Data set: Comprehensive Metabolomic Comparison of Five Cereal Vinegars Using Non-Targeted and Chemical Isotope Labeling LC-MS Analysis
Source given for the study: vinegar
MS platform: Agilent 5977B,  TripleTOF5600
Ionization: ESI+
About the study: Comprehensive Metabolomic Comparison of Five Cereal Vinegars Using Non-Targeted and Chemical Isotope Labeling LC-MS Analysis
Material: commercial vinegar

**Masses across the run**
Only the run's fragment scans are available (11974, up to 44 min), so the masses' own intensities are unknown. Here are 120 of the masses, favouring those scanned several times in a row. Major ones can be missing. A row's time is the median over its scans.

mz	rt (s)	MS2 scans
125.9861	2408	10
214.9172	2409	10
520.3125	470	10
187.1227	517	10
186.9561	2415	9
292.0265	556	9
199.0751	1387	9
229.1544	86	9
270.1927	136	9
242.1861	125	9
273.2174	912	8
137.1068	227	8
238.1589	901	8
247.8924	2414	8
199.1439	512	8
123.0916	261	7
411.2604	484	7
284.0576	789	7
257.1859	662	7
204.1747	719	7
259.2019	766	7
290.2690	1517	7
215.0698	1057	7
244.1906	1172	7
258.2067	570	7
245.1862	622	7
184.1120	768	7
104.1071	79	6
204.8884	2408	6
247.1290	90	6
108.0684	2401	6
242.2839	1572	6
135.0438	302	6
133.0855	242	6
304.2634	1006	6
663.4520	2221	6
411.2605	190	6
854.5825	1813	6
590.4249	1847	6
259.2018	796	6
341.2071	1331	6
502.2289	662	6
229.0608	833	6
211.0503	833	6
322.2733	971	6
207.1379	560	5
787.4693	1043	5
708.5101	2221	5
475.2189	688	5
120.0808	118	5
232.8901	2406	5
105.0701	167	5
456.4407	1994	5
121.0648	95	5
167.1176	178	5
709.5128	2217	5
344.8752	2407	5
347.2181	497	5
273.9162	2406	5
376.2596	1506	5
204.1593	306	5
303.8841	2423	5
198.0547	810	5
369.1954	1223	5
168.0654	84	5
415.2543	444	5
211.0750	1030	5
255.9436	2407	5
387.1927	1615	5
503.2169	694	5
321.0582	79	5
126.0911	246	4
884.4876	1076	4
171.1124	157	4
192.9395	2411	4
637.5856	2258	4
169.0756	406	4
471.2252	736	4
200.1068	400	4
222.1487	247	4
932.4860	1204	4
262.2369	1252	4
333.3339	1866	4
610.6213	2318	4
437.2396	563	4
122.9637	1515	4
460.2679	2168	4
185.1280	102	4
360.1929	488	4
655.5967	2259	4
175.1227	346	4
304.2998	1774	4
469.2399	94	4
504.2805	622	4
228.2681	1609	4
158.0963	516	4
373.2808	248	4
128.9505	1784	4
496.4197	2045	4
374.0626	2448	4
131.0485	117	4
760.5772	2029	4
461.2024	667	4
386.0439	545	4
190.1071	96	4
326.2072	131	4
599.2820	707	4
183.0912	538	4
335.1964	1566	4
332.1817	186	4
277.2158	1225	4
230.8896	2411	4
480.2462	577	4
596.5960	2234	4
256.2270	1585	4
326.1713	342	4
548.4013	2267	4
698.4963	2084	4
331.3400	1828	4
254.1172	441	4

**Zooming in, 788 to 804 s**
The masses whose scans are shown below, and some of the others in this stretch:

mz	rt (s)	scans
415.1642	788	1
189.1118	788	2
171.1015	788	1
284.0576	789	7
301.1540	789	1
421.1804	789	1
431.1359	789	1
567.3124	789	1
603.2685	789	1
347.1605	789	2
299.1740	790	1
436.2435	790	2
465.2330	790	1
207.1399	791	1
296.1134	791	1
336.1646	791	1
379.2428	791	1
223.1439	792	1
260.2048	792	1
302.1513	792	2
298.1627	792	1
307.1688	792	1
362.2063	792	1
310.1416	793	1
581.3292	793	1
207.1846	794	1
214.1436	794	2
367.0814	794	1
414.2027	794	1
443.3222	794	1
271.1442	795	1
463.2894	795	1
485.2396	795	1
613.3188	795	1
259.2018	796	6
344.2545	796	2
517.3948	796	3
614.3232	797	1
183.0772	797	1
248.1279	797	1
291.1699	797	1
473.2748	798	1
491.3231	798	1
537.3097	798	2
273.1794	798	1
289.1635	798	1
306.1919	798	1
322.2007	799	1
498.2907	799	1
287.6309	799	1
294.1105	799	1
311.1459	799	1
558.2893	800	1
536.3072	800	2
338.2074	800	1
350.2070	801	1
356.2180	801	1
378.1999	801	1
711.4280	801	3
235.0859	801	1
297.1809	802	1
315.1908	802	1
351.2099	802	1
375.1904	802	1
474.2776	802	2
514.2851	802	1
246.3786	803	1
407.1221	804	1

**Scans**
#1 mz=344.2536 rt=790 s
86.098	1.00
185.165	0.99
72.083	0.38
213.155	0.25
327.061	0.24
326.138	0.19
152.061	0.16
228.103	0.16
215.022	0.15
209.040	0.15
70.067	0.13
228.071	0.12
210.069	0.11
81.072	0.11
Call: C17H34N3O4+; most likely C17H33N3O4 as [M+H]+. No structure assigned.

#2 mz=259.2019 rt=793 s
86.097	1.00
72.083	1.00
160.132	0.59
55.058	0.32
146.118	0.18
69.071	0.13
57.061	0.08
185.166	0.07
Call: C13H27N2O3+; most likely C13H26N2O3 as [M+H]+. No structure assigned. Confidence 0.97. Class: Carboxylic acids and derivatives.
Candidates for C13H26N2O3 [M+H]+, with the chance of each:
CCOC(=O)C(NC(=O)C(N)C(C)CC)C(C)C (in silico) (17%)
other (83%)
Annotated peaks:
m/z 86.097 C5H12N+ (loss of C8H15NO3)
m/z 146.118 C7H16NO2+ (loss of C6H11NO)
m/z 160.132 C8H18NO2+ (loss of C5H9NO)
m/z 185.166 C10H21N2O+ (loss of C3H6O2)

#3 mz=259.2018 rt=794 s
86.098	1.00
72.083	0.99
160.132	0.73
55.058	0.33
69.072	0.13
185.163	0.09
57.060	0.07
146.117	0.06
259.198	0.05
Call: The ion is C13H27N2O3+. Possibly formed in the source. Confidence 0.96.
Annotated peaks:
m/z 86.098 C5H12N+ (loss of C8H15NO3)
m/z 146.117 C7H16NO2+ (loss of C6H11NO)
m/z 160.132 C8H18NO2+ (loss of C5H9NO)

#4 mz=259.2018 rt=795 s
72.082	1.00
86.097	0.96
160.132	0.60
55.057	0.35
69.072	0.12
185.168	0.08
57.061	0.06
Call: The ion is C13H27N2O3+. Possibly formed in the source.

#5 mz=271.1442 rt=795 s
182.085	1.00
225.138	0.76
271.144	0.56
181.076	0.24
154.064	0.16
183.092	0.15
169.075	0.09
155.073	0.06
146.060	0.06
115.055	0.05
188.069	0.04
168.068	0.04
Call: C16H19N2O2+; most likely C16H18N2O2 as [M+H]+. No structure assigned. Confidence 0.95.
Annotated peaks:
m/z 115.055 C9H7+ (loss of C7H12N2O2)
m/z 146.060 C9H8NO+ (loss of C7H11NO)
m/z 181.076 C12H9N2+ (loss of C4H10O2)
m/z 182.085 C12H10N2+•
m/z 183.092 C12H11N2+ (loss of C4H8O2)
m/z 225.138 C15H17N2+ (loss of CH2O2)
m/z 271.144 precursor

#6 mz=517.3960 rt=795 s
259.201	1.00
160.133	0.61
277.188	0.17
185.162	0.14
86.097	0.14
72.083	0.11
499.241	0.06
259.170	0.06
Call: Appears at about the same time as scan 2, and the two masses fit one molecule, C13H26N2O3, as [M+H]+ there and [2M+H]+ here. So this ion is probably C26H53N4O6+.
Annotated peaks:
m/z 86.097 C5H12N+
m/z 160.133 C8H18NO2+
m/z 259.170 C17H23O2+
m/z 259.201 C13H27N2O3+
m/z 277.188 C11H25N4O4+

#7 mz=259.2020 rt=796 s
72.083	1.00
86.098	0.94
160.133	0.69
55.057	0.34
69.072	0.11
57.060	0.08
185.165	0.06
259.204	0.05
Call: The ion is C13H27N2O3+. Possibly formed in the source. Much of the strong signal is not assigned to this ion.

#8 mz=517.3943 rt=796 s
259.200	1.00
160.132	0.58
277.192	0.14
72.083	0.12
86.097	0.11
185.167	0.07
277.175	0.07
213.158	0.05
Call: Appears at about the same time as scan 2, and together they fit one molecule, C13H26N2O3, as [M+H]+ there and [2M+H]+ here. That would make the ion C26H53N4O6+.
Annotated peaks:
m/z 86.097 C5H12N+
m/z 259.200 C13H27N2O3+
m/z 277.175 C12H25N2O5+
m/z 277.192 C16H25N2O2+

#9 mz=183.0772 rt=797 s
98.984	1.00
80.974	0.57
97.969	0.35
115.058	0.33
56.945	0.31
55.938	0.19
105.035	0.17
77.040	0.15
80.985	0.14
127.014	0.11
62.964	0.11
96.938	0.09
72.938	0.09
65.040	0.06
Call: C6H16O4P+; most likely C6H15O4P as [M+H]+. No structure assigned. Confidence 0.96. Class: Organic phosphoric acids and derivatives.
Candidates for C6H15O4P [M+H]+, with the chance of each:
Triethyl phosphate, CCOP(=O)(OCC)OCC (29%)
Diisopropylphosphate, CC(C)OP(=O)(O)OC(C)C (18%)
other (53%)
Annotated peaks:
m/z 77.040 C6H5+
m/z 80.974 H2O3P+ (loss of C6H14O)
m/z 98.984 H4O4P+ (loss of C6H12)

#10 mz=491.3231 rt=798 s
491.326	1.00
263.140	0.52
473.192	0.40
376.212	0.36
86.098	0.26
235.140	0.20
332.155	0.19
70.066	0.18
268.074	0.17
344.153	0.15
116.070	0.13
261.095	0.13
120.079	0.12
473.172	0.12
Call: Low-mass fragments fit 116.070 C5H10NO2+, 86.098 C5H12N+.

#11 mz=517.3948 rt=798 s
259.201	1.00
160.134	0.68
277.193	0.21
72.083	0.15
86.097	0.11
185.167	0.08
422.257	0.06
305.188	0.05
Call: Appears at about the same time as scan 2, and together they fit one molecule, C13H26N2O3, as [M+H]+ there and [2M+H]+ here. So this ion is probably C26H53N4O6+.
Annotated peaks:
m/z 86.097 C5H12N+
m/z 160.134 C8H18NO2+
m/z 259.201 C13H27N2O3+
m/z 277.193 C16H25N2O2+

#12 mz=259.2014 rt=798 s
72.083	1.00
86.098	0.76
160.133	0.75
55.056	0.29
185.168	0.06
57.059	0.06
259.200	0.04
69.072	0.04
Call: The ion is C13H27N2O3+. Possibly formed in the source. Confidence 0.96.
Annotated peaks:
m/z 86.098 C5H12N+ (loss of C8H15NO3)
m/z 160.133 C8H18NO2+ (loss of C5H9NO)
m/z 259.200 precursor

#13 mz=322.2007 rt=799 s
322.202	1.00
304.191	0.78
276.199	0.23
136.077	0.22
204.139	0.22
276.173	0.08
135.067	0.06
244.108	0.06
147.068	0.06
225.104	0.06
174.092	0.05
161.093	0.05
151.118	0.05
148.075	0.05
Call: Best ion formula, uncertain: C18H28NO4+. Confidence 0.87.
Candidates for C18H27NO4 [M+H]+, with the chance of each:
CC12CCC3C(CCC(=O)C3(C)CCC(=O)O)C1CCC(=O)N2 (11%)
O=C(O)CC1(CC(=O)N2CC3(CCC3)C3COCC32)CCCC1 (5%)
other (84%)
Annotated peaks:
m/z 148.075 C9H10NO+ (loss of C9H18O3)
m/z 174.092 C11H12NO+ (loss of C7H16O3)
m/z 204.139 C13H18NO+ (loss of C5H10O3)
m/z 276.173 C17H24O3+•
m/z 304.191 C18H26NO3+ (loss of H2O)
m/z 322.202 precursor

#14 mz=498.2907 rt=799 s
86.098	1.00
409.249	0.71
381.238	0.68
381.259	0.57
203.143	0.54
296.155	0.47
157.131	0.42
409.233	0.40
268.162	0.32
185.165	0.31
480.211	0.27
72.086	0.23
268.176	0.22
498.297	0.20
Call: Best ion formula, uncertain: C23H40N5O7+. Confidence 0.58.
Annotated peaks:
m/z 185.165 C10H21N2O+
m/z 203.143 C14H19O+
m/z 268.162 C8H22N5O5+
m/z 381.238 C20H33N2O5+ (loss of C3H7N3O2)
m/z 381.259 C17H37N2O7+ (loss of C6H3N3)
m/z 409.233 C21H33N2O6+ (loss of C2H7N3O)
m/z 498.297 precursor

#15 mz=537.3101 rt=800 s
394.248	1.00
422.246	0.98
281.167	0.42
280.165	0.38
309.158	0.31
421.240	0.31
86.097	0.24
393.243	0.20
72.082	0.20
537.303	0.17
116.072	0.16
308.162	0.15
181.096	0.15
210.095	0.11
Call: C26H42N5O7+; most likely C26H41N5O7 as [M+H]+. No structure assigned. What was isolated is the M+1 isotope of that ion. Confidence 0.77.

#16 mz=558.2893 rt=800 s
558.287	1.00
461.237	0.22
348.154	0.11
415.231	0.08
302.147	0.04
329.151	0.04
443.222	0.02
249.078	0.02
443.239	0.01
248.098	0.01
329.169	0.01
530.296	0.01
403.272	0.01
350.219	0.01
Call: C26H41N5NaO7+; most likely C26H41N5O7 as [M+Na]+. No structure assigned. Confidence 0.97. Class: Polypeptides.
Candidates for C26H41N5O7 [M+Na]+, with the chance of each:
CCC(C)C(NC(=O)C(NC(=O)C1CCCN1C(=O)C1CCC(=O)N1)C(C)C)C(=O)N1CCCC1C(=O)O (in silico) (7%)
CC(C)CC(NC(=O)C(NC(=O)C1CCCN1C(=O)C1CCC(=O)N1)C(C)C)C(=O)N1CCCC1C(=O)O (in silico) (4%)
other (89%)
Annotated peaks:
m/z 249.078 C14H9N4O+
m/z 329.151 C18H21N2O4+
m/z 415.231 C20H32N4NaO4+ (loss of C6H9NO3)
m/z 461.237 C21H34N4NaO6+ (loss of C5H7NO)
m/z 530.296 C25H41N5NaO6+ (loss of CO)
m/z 558.287 precursor

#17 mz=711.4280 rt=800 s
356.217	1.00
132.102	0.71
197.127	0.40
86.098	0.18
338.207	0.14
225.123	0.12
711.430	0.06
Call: The ion is C34H59N6O10+. Confidence 0.96.
Annotated peaks:
m/z 132.102 C6H14NO2+
m/z 197.127 C8H15N5O+•
m/z 225.123 C11H17N2O3+
m/z 338.207 C17H28N3O4+
m/z 711.430 precursor

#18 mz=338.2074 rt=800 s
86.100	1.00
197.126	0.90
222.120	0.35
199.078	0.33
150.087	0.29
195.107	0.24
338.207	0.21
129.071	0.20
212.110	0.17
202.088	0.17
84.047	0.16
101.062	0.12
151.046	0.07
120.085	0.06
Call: The ion is C17H28N3O4+. Another ion of the same compound would help confirm this.

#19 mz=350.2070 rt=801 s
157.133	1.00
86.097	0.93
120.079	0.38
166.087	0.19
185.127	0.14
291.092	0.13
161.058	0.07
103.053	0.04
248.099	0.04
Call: Best ion formula, uncertain: C18H28N3O4+. The call may need more than this one scan. Confidence 0.53.
Annotated peaks:
m/z 86.097 C5H12N+
m/z 166.087 C9H12NO2+ (loss of C9H16N2O2)

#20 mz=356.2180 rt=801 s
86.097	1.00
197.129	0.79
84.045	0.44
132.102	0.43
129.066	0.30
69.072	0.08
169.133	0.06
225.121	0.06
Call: The ion is C17H30N3O5+. Confidence 1.00.
Annotated peaks:
m/z 84.045 C4H6NO+
m/z 86.097 C5H12N+
m/z 129.066 C5H9N2O2+
m/z 132.102 C6H14NO2+
m/z 169.133 C9H17N2O+ (loss of C8H13NO4)
m/z 197.129 C10H17N2O2+ (loss of C7H13NO3)

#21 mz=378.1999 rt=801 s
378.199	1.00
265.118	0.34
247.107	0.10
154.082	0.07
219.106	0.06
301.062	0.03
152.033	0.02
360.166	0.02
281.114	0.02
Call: The ion is C17H29N3NaO5+. Another ion of the same compound would help confirm this. Confidence 0.98.
Annotated peaks:
m/z 152.033 C5H7NNaO3+
m/z 154.082 C3H12N3O4+
m/z 247.107 C11H16N2NaO3+ (loss of C6H13NO2)
m/z 378.199 precursor

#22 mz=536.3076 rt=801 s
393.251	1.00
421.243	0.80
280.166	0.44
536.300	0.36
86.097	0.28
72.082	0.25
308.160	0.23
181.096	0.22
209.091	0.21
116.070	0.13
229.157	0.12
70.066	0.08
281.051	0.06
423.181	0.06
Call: Elutes with scan 16, and together they fit one molecule, C26H41N5O7, as [M+Na]+ there and [M+H]+ here. That would make the ion C26H42N5O7+.
Candidates for C26H41N5O7 [M+H]+, with the chance of each:
CCC(C)C(NC(=O)C(NC(=O)C1CCCN1C(=O)C1CCC(=O)N1)C(C)C)C(=O)N1CCCC1C(=O)O (in silico) (11%)
other (89%)
Annotated peaks:
m/z 86.097 C5H12N+
m/z 116.070 C5H10NO2+
m/z 209.091 C10H13N2O3+
m/z 229.157 C14H19N3+•
m/z 280.166 C14H22N3O3+
m/z 281.051 C10H9N4O6+
m/z 308.160 C15H22N3O4+
m/z 393.251 C20H33N4O4+ (loss of C6H9NO3)
m/z 421.243 C21H33N4O5+ (loss of C5H9NO2)

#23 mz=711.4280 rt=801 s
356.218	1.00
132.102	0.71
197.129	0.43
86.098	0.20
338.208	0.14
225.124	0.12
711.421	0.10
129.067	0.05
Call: The ion is C34H59N6O10+. Confidence 0.96.
Annotated peaks:
m/z 86.098 C5H12N+
m/z 129.067 C5H9N2O2+
m/z 132.102 C6H14NO2+
m/z 197.129 C10H17N2O2+
m/z 225.124 C11H17N2O3+
m/z 338.208 C17H28N3O4+
m/z 356.218 C17H30N3O5+

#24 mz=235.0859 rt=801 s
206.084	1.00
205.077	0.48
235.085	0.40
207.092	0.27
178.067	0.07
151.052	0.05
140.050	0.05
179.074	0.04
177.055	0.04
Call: C15H11N2O+; most likely C15H10N2O as [M+H]+. No structure assigned. Confidence 0.99.
Candidates for C15H10N2O [M+H]+, with the chance of each:
1-(furan-3-yl)-9H-pyrido[3,4-b]indole, c1ccc2c(c1)[nH]c1c(-c3ccoc3)nccc12 (8%)
2,10-dihydropyrrolo[2,3-a]carbazole-3-carbaldehyde, O=CC1=c2ccc3c([nH]c4ccccc43)c2=NC1 (4%)
1-(furan-2-yl)-9H-pyrido[3,4-b]indole, c1coc(-c2nccc3c2[nH]c2ccccc23)c1 (4%)
other (84%)
Annotated peaks:
m/z 140.050 C10H6N+ (loss of C5H5NO)
m/z 205.077 C14H9N2+ (loss of CH2O)
m/z 206.084 C14H10N2+•
m/z 207.092 C14H11N2+ (loss of CO)
m/z 235.085 precursor

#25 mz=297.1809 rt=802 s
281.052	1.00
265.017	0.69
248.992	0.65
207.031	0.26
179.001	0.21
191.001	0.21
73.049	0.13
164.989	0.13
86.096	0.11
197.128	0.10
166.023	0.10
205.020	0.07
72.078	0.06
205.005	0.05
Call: Likely siloxane background ion. Confidence 0.95.

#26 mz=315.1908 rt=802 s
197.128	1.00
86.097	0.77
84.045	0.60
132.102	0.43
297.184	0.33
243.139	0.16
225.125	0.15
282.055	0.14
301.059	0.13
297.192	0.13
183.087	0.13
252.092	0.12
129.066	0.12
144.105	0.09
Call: C15H27N2O5+; most likely C15H26N2O5 as [M+H]+. No structure assigned. Confidence 0.74. Class: Carboxylic acids and derivatives.
Annotated peaks:
m/z 84.045 C4H6NO+
m/z 86.097 C5H12N+
m/z 129.066 C5H9N2O2+ (loss of C10H18O3)
m/z 132.102 C6H14NO2+ (loss of C9H13NO3)
m/z 197.128 C10H17N2O2+ (loss of C5H10O3)
m/z 225.125 C11H17N2O3+ (loss of C4H10O2)

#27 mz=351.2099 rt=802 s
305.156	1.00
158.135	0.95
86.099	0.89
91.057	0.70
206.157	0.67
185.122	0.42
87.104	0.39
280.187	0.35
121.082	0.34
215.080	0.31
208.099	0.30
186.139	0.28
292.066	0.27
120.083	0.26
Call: No confident match or formula.

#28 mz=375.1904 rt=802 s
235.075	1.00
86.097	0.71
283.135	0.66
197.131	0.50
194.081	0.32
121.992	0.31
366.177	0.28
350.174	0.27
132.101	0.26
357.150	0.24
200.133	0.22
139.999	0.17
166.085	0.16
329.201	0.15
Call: Low-mass fragments fit 86.097 C5H12N+.

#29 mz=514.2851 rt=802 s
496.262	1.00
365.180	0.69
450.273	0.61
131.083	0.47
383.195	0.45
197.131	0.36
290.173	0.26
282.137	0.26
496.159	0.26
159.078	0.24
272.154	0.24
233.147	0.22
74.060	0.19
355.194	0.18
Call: Low-mass fragments fit 74.060 C3H8NO+.

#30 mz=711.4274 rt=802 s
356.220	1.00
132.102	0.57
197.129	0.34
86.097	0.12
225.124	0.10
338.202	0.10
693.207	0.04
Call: The ion is C34H59N6O10+. Confidence 0.96.
Annotated peaks:
m/z 86.097 C5H12N+
m/z 132.102 C6H14NO2+
m/z 197.129 C10H17N2O2+
m/z 225.124 C11H17N2O3+
m/z 338.202 C12H28N5O6+

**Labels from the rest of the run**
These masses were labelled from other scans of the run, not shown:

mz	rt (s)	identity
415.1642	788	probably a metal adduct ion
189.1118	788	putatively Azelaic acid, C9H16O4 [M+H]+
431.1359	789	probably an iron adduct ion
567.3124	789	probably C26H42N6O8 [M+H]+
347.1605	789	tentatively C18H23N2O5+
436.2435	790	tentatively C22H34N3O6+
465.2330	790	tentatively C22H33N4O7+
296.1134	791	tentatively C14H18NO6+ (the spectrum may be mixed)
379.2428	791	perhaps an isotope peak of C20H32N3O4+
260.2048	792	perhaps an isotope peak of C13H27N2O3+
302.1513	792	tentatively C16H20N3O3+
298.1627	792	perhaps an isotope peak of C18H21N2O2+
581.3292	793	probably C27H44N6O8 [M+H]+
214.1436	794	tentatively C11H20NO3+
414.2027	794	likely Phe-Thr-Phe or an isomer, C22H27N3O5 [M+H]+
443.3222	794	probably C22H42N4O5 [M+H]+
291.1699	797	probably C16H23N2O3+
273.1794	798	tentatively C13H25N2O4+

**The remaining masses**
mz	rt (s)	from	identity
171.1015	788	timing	probably [M+H-H2O]+ of the molecule that gives 189.1118 (putatively Azelaic acid)
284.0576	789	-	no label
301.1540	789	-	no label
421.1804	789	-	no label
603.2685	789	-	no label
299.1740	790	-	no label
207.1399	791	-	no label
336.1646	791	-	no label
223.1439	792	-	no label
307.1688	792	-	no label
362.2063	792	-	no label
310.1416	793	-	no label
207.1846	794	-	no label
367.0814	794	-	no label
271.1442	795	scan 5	probably C16H18N2O2 [M+H]+
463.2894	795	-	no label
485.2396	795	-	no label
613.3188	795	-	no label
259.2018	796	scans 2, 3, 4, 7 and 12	probably C13H26N2O3 [M+H]+
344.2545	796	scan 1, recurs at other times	probably C17H33N3O4 [M+H]+ (perhaps background, or a peak's tail)
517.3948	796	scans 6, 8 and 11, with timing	probably [2M+H]+ of the molecule that gives 259.2018 (C13H26N2O3)
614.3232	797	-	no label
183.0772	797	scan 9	probably C6H15O4P [M+H]+
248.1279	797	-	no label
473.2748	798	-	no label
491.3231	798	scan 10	no label
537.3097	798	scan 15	perhaps an isotope peak of C26H42N5O7+
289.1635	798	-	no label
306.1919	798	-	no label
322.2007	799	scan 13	tentatively C18H28NO4+
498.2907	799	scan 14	tentatively C23H40N5O7+
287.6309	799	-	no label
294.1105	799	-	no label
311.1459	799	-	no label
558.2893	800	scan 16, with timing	probably [M+Na]+ of the molecule that gives 536.3072 (C26H41N5O7)
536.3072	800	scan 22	probably C26H41N5O7 [M+H]+
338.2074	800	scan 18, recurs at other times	probably C17H28N3O4+ (perhaps background, or a peak's tail)
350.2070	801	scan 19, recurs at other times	tentatively C18H28N3O4+ (perhaps background, or a peak's tail)
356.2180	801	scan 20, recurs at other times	C17H30N3O5+ (perhaps background, or a peak's tail)
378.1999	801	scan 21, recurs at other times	probably C17H29N3NaO5+ (perhaps background, or a peak's tail)
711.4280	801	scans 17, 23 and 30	C34H59N6O10+
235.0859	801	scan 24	probably C15H10N2O [M+H]+
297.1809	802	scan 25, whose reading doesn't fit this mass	no label
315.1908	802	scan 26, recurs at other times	probably C15H26N2O5 [M+H]+ (perhaps background, or a peak's tail)
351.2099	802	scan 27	no label
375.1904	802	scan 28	no label
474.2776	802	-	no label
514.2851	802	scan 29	no label
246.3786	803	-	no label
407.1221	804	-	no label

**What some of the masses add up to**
- At 788 s, 2 masses probably come from one molecule, putatively Azelaic acid (C9H16O4): 189.1118 [M+H]+ and 171.1015 [M+H-H2O]+.
- At 796 s, 2 masses probably come from one molecule, C13H26N2O3: 259.2018 [M+H]+ and 517.3948 [2M+H]+.
- At 800 s, 2 masses probably come from one molecule, C26H41N5O7: 536.3072 [M+H]+ and 558.2893 [M+Na]+.